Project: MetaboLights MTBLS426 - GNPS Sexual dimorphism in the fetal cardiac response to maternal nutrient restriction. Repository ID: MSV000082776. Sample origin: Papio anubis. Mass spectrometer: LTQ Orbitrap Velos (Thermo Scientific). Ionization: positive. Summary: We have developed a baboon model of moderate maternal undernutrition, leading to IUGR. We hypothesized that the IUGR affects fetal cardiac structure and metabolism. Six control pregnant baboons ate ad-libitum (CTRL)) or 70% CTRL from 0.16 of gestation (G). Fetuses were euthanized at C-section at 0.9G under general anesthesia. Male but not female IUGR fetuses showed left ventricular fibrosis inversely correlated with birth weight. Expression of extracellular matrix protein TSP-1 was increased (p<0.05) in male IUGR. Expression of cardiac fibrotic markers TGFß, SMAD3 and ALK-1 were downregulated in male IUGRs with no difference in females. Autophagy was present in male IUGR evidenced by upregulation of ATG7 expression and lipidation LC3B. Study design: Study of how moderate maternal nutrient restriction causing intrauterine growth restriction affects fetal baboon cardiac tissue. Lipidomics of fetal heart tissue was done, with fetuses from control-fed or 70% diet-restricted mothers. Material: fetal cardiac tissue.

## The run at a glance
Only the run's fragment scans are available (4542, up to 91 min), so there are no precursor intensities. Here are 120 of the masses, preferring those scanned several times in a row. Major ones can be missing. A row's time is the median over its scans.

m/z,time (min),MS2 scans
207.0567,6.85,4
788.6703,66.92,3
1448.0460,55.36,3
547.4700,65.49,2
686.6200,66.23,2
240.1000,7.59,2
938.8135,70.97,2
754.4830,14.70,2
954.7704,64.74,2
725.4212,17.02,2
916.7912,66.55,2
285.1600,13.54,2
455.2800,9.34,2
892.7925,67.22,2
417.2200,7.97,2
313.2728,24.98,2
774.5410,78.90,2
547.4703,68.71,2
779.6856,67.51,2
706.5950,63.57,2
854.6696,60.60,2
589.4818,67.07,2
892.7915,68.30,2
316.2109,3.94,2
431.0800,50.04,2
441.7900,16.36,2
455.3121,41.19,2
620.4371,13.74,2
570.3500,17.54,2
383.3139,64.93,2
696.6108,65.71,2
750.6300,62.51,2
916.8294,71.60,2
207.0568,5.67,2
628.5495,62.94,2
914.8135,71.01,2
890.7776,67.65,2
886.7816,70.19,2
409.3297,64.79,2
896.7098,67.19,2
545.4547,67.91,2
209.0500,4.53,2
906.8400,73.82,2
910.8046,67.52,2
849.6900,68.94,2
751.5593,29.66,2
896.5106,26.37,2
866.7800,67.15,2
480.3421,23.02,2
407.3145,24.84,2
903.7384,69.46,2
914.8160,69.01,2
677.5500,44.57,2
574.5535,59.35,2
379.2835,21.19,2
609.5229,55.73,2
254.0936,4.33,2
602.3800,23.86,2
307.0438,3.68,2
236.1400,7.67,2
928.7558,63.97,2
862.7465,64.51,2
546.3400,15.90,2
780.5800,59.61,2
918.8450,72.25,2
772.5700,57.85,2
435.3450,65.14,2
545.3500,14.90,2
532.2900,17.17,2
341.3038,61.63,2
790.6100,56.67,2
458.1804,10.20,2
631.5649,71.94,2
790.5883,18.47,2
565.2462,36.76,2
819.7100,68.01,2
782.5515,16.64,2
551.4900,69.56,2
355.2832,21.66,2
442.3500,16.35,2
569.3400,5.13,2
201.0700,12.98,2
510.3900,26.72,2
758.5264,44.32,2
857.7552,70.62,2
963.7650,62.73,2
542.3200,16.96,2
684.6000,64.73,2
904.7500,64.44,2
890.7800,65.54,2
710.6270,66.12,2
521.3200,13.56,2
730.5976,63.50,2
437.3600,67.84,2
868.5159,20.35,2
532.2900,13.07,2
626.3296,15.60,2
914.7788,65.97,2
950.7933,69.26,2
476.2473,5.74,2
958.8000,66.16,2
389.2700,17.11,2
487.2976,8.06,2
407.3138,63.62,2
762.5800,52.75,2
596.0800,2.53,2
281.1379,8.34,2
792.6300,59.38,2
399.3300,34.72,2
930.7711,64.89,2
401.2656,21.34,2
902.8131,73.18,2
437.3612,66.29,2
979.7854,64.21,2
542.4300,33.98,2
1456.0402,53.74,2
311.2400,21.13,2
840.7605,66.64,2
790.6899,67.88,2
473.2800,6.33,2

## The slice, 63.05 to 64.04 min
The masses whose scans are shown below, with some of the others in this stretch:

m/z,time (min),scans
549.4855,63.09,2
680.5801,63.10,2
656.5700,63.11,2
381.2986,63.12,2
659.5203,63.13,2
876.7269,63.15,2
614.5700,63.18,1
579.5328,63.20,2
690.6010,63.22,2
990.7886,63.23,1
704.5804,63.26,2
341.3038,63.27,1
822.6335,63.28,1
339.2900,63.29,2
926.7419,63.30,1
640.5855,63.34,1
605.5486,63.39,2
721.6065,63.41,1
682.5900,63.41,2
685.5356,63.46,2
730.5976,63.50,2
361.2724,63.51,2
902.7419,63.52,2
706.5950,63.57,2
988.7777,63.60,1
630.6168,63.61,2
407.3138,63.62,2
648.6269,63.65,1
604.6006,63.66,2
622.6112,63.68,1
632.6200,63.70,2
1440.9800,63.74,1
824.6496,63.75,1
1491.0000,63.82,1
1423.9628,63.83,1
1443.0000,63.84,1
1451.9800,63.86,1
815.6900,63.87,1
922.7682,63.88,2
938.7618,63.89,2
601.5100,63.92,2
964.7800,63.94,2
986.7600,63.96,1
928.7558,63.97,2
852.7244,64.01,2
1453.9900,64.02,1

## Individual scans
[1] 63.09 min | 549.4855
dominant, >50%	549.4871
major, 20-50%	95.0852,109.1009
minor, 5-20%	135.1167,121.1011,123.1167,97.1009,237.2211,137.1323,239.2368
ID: The ion is C35H65O4+. Likely class: Glycerolipids.
Assigned peaks: 95.0852 C7H11+; 97.1009 C7H13+; 109.1009 C8H13+; 121.1011 C9H13+; 123.1167 C9H15+; 135.1167 C10H15+; 137.1323 C10H17+; 237.2211 C16H29O+; 239.2368 C16H31O+; 549.4871 C35H65O4+ (precursor)

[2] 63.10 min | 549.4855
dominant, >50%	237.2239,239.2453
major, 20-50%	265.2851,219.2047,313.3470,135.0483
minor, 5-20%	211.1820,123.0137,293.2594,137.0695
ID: Best ion formula, uncertain: C35H65O4+. Much of the strong signal is not assigned to this ion.

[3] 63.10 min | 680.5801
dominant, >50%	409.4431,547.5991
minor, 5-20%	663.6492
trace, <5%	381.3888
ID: The ion is C41H78NO6+. A better scan would help confirm this.

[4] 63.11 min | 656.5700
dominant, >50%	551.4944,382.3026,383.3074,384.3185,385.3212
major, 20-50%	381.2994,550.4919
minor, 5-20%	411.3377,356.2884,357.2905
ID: No confident formula. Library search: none.

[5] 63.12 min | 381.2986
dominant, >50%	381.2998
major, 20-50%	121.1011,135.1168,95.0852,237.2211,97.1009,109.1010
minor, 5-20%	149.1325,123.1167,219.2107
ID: The ion is C23H41O4+.
Assigned peaks: 95.0852 C7H11+; 97.1009 C7H13+; 109.1010 C8H13+; 121.1011 C9H13+; 123.1167 C9H15+; 135.1168 C10H15+; 149.1325 C11H17+; 219.2107 C16H27+; 237.2211 C16H29O+; 381.2998 C23H41O4+ (precursor)

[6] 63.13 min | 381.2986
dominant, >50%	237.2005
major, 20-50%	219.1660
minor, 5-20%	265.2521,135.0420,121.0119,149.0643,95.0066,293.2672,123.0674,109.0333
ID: The ion is C23H41O4+. A better scan would help confirm this. Much of the strong signal is not assigned to this ion.

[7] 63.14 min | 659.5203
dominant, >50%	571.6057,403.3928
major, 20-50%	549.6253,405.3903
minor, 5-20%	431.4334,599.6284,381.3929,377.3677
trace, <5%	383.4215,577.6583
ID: The ion is C39H72NaO6+. A better scan would help confirm this.

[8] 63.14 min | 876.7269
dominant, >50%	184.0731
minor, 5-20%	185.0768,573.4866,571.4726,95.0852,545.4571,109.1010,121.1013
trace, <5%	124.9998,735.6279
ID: Small ions: 121.1013 C9H13+, 109.1010 C8H13+, 95.0852 C7H11+. No confident formula. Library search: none.

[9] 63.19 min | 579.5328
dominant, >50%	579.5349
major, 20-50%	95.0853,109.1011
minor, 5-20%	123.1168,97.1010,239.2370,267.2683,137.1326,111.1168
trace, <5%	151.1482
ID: Best ion formula, uncertain: C37H71O4+.
Assigned peaks: 95.0853 C7H11+; 97.1010 C7H13+; 109.1011 C8H13+; 111.1168 C8H15+; 123.1168 C9H15+; 137.1326 C10H17+; 151.1482 C11H19+; 239.2370 C16H31O+; 267.2683 C18H35O+; 579.5349 C37H71O4+ (precursor)

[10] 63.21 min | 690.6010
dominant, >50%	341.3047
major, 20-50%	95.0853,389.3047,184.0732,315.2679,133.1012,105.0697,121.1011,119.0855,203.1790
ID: C43H76O5, seen as [M+NH4]+: DG 18:0_22:4. Double-bond positions are not determined. Compound class: diacylglycerol.
Assigned peaks: 95.0853 C7H11+; 105.0697 C8H9+; 119.0855 C9H11+; 121.1011 C9H13+; 133.1012 C10H13+; 203.1790 C15H23+; 315.2679 C22H35O+; 341.3047 C21H41O3+; 389.3047 C25H41O3+

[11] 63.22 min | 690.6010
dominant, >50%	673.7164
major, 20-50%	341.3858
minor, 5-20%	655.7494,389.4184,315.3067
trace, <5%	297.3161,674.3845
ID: The ion is C43H80NO5+. A better scan would help confirm this. Much of the strong signal is not assigned to this ion.

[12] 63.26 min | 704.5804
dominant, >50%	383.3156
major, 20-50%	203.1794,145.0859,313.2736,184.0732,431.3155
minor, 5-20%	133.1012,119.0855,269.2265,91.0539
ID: C43H78NO6+; most likely C43H74O6 as [M+NH4]+. No structure assigned. Likely class: Glycerolipids.
Assigned peaks: 91.0539 C7H7+; 119.0855 C9H11+; 133.1012 C10H13+; 145.0859 C7H13O3+; 203.1794 C15H23+; 269.2265 C20H29+; 313.2736 C19H37O3+; 383.3156 C23H43O4+; 431.3155 C27H43O4+

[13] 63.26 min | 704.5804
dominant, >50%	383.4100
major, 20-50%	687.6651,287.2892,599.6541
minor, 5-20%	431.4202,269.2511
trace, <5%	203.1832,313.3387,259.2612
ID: Best ion formula, uncertain: C43H78NO6+.

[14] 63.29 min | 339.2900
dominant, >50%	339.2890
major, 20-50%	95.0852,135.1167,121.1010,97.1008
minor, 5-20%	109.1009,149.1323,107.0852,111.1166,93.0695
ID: C21H39O3+; most likely C21H40O4 as [M+H-H2O]+. No structure assigned.
Assigned peaks: 93.0695 C7H9+; 95.0852 C7H11+; 97.1008 C7H13+; 107.0852 C8H11+; 109.1009 C8H13+; 111.1166 C8H15+; 121.1010 C9H13+; 135.1167 C10H15+; 149.1323 C11H17+; 339.2890 C21H39O3+ (precursor)

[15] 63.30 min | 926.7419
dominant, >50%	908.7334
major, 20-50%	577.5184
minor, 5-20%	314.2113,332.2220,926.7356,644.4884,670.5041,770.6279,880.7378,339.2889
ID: Best ion formula, uncertain: C57H100NO8+.
Assigned peaks: 314.2113 C20H28NO2+; 332.2220 C20H30NO3+; 339.2889 C21H39O3+; 577.5184 C37H69O4+; 644.4884 C39H66NO6+; 670.5041 C41H68NO6+; 770.6279 C48H84NO6+; 880.7378 C56H98NO6+ (loss of CH2O2); 908.7334 C57H98NO7+ (loss of H2O); 926.7356 C57H100NO8+ (precursor)

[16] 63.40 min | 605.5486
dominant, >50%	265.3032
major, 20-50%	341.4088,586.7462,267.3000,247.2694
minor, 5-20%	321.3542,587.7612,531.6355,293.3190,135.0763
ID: The ion is C39H73O4+. A better scan would help confirm this. Much of the strong signal is not assigned to this ion.

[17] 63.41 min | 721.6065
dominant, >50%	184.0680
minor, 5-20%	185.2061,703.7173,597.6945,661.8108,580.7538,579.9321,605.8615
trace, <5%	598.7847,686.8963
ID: Best ion formula, uncertain: C43H81N2O6+. This ion alone may not settle the call.

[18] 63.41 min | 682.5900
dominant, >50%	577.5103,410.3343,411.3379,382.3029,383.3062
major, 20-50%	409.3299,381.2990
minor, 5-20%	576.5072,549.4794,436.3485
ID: No confident formula. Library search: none.

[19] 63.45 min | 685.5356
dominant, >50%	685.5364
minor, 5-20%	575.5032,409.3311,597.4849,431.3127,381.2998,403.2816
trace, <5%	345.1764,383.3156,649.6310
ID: Best ion formula, uncertain: C41H74NaO6+.
Assigned peaks: 381.2998 C23H41O4+; 383.3156 C23H43O4+; 409.3311 C25H45O4+; 685.5364 C41H74NaO6+ (precursor)

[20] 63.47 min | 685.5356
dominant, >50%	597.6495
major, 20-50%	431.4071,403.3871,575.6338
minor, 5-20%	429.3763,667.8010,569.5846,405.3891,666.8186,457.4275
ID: The ion is C41H74NaO6+. A better scan would help confirm this.

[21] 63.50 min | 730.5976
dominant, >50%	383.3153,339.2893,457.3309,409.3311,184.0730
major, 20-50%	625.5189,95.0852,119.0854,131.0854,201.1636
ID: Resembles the [M+NH4]+ spectrum of DG 38:5 (m/z 660.5562); the precursor differs by +C4H6O. That gives C45H76O6 ([M+NH4]+). The scaffold is a hypothesis.
Assigned peaks: 95.0852 C7H11+; 119.0854 C9H11+; 131.0854 C10H11+; 201.1636 C15H21+; 339.2893 C21H39O3+; 383.3153 C23H43O4+; 409.3311 C25H45O4+; 457.3309 C29H45O4+; 625.5189 C41H69O4+

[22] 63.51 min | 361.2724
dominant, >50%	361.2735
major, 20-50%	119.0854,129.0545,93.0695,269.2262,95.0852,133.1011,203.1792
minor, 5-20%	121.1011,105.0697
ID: The ion is C23H37O3+.
Assigned peaks: 93.0695 C7H9+; 95.0852 C7H11+; 105.0697 C8H9+; 119.0854 C9H11+; 121.1011 C9H13+; 129.0545 C6H9O3+; 133.1011 C10H13+; 203.1792 C15H23+; 269.2262 C20H29+ (loss of C3H8O3); 361.2735 C23H37O3+ (precursor)

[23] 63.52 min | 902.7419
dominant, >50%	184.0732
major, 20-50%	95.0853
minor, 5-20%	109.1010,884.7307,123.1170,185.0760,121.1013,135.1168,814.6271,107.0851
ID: Losses from the precursor: H2O to 884.7307. Small ions: 135.1168 C10H15+, 123.1170 C9H15+, 121.1013 C9H13+, 109.1010 C8H13+, 107.0851 C8H11+, 95.0853 C7H11+. No confident formula. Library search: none.

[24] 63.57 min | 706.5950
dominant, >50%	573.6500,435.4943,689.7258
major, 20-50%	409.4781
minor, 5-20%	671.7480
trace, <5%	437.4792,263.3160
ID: The ion is C43H80NO6+. A better scan would help confirm this. Much of the strong signal is not assigned to this ion.

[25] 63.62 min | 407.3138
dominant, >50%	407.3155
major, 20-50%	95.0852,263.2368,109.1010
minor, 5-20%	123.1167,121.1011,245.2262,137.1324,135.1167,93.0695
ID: Best ion formula, uncertain: C25H43O4+.
Assigned peaks: 93.0695 C7H9+; 95.0852 C7H11+; 109.1010 C8H13+; 121.1011 C9H13+; 123.1167 C9H15+; 135.1167 C10H15+; 137.1324 C10H17+; 245.2262 C18H29+; 263.2368 C18H31O+; 407.3155 C25H43O4+ (precursor)

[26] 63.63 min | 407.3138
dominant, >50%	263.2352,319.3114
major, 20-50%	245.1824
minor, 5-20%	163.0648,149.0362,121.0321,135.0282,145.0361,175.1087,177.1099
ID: Best ion formula, uncertain: C25H43O4+. Much of the strong signal is not assigned to this ion.

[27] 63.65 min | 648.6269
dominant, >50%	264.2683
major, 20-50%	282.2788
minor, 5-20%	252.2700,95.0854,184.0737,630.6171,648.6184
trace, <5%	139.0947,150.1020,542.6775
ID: Level 3: Cer 18:1;O2/24:1 | C42H81NO3 | [M+H]+.
Assigned peaks: 95.0854 C7H11+; 264.2683 C18H34N+; 282.2788 C18H36NO+; 630.6171 C42H80NO2+ (loss of H2O)

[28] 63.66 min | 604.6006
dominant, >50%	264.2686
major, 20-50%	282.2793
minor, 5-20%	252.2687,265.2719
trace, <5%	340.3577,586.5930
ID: Lipid: Cer 18:1;O2/22:0 (C40H79NO3, [M+H-H2O]+). Double-bond positions are not determined.
Assigned peaks: 252.2687 C17H34N+; 264.2686 C18H34N+; 282.2793 C18H36NO+

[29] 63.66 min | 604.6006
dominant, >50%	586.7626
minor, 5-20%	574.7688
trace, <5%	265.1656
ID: The ion is C40H78NO2+. A better scan would help confirm this. Much of the strong signal is not assigned to this ion.

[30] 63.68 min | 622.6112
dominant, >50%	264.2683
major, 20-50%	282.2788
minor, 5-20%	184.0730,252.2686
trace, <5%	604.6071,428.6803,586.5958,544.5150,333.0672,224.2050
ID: Comes out with scan 28, and together they fit one molecule, C40H79NO3, as [M+H-H2O]+ there and [M+H]+ here. Level 3: Cer 18:1;O2/22:0 | C40H79NO3 | [M+H]+.
Assigned peaks: 252.2686 C17H34N+; 264.2683 C18H34N+; 282.2788 C18H36NO+

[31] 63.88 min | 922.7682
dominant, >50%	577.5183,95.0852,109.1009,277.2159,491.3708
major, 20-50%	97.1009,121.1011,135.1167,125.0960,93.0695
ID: Small ions: 135.1167 C10H15+, 121.1011 C9H13+, 109.1009 C8H13+, 97.1009 C7H13+, 95.0852 C7H11+, 93.0695 C7H9+. No confident formula. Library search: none.

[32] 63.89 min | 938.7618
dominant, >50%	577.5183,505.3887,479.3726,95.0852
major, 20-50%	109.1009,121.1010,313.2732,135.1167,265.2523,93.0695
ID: Small ions: 135.1167 C10H15+, 121.1010 C9H13+, 109.1009 C8H13+, 95.0852 C7H11+, 93.0695 C7H9+. No confident formula. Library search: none.

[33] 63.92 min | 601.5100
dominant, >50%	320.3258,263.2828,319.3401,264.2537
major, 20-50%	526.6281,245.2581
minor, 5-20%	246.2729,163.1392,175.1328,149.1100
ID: No confident formula. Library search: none.

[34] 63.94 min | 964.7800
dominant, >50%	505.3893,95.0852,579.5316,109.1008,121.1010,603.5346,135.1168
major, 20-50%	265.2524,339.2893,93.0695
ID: Small ions: 135.1168 C10H15+, 121.1010 C9H13+, 109.1008 C8H13+, 95.0852 C7H11+, 93.0695 C7H9+. No confident formula. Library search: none.

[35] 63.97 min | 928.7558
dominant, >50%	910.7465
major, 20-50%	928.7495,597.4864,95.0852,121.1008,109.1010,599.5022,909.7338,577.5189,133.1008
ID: Best ion formula, uncertain: C57H102NO8+. Likely class: Glycerolipids.
Assigned peaks: 95.0852 C7H11+; 109.1010 C8H13+; 121.1008 C9H13+; 133.1008 C10H13+; 577.5189 C37H69O4+; 597.4864 C39H65O4+; 599.5022 C39H67O4+; 910.7465 C57H100NO7+ (loss of H2O); 928.7495 C57H102NO8+ (precursor)

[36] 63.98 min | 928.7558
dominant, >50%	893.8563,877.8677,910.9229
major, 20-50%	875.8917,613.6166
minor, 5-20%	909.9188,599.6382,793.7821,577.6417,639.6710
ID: Best ion formula, uncertain: C57H102NO8+. A better scan would help confirm this. Much of the strong signal is not assigned to this ion.

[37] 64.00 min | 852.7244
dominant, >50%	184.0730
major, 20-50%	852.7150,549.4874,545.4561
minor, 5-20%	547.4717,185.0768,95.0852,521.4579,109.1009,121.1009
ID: Small ions: 121.1009 C9H13+, 109.1009 C8H13+, 95.0852 C7H11+. No confident formula. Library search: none.

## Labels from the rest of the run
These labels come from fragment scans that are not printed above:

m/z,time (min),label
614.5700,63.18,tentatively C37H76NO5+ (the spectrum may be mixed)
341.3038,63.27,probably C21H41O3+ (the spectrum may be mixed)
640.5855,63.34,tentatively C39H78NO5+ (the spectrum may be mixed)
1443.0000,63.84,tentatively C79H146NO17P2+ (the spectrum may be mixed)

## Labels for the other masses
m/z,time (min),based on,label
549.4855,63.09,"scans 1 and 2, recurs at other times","C35H65O4+ (perhaps background, or a peak's tail)"
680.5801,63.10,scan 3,probably C41H78NO6+
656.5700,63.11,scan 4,unknown
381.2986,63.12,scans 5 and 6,C23H41O4+
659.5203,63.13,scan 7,probably C39H72NaO6+
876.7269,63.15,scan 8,unknown
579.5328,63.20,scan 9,tentatively C37H71O4+
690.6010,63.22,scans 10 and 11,"putatively DG 18:0_22:4, C43H76O5 [M+NH4]+"
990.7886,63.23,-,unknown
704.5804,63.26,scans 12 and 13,probably C43H74O6 [M+NH4]+
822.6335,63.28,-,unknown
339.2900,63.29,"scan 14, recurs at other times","probably C21H40O4 [M+H-H2O]+ (perhaps background, or a peak's tail)"
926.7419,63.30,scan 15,tentatively C57H100NO8+
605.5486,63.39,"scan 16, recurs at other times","probably C39H73O4+ (the spectrum may be mixed) (perhaps background, or a peak's tail)"
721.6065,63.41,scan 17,tentatively C43H81N2O6+
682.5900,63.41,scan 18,unknown
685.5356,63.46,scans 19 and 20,tentatively C41H74NaO6+
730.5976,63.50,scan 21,probably C45H76O6 [M+NH4]+
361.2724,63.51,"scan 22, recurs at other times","C23H37O3+ (perhaps background, or a peak's tail)"
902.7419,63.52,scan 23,unknown
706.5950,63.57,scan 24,probably C43H80NO6+ (the spectrum may be mixed)
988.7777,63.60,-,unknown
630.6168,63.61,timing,probably [M+H-H2O]+ of the molecule that gives 648.6269 (Cer 18:1;O2/24:1)
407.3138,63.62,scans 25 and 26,tentatively C25H43O4+
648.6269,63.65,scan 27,"Cer 18:1;O2/24:1, C42H81NO3 [M+H]+"
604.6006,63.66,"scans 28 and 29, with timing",probably [M+H-H2O]+ of the molecule that gives 622.6112 (Cer 18:1;O2/22:0)
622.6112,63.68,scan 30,"Cer 18:1;O2/22:0, C40H79NO3 [M+H]+"
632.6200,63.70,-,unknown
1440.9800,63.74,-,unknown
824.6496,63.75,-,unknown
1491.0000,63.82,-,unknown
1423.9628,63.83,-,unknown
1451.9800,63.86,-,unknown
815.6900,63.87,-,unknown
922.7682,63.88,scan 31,unknown
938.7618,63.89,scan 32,unknown
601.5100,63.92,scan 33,unknown
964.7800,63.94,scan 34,unknown
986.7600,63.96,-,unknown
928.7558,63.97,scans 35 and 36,tentatively C57H102NO8+
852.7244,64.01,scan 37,unknown
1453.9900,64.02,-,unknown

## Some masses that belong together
- At 63.65 min, 2 masses probably come from one molecule, Cer 18:1;O2/24:1 (C42H81NO3): 648.6269 [M+H]+ and 630.6168 [M+H-H2O]+.
- At 63.68 min, 2 masses probably come from one molecule, Cer 18:1;O2/22:0 (C40H79NO3): 622.6112 [M+H]+ and 604.6006 [M+H-H2O]+.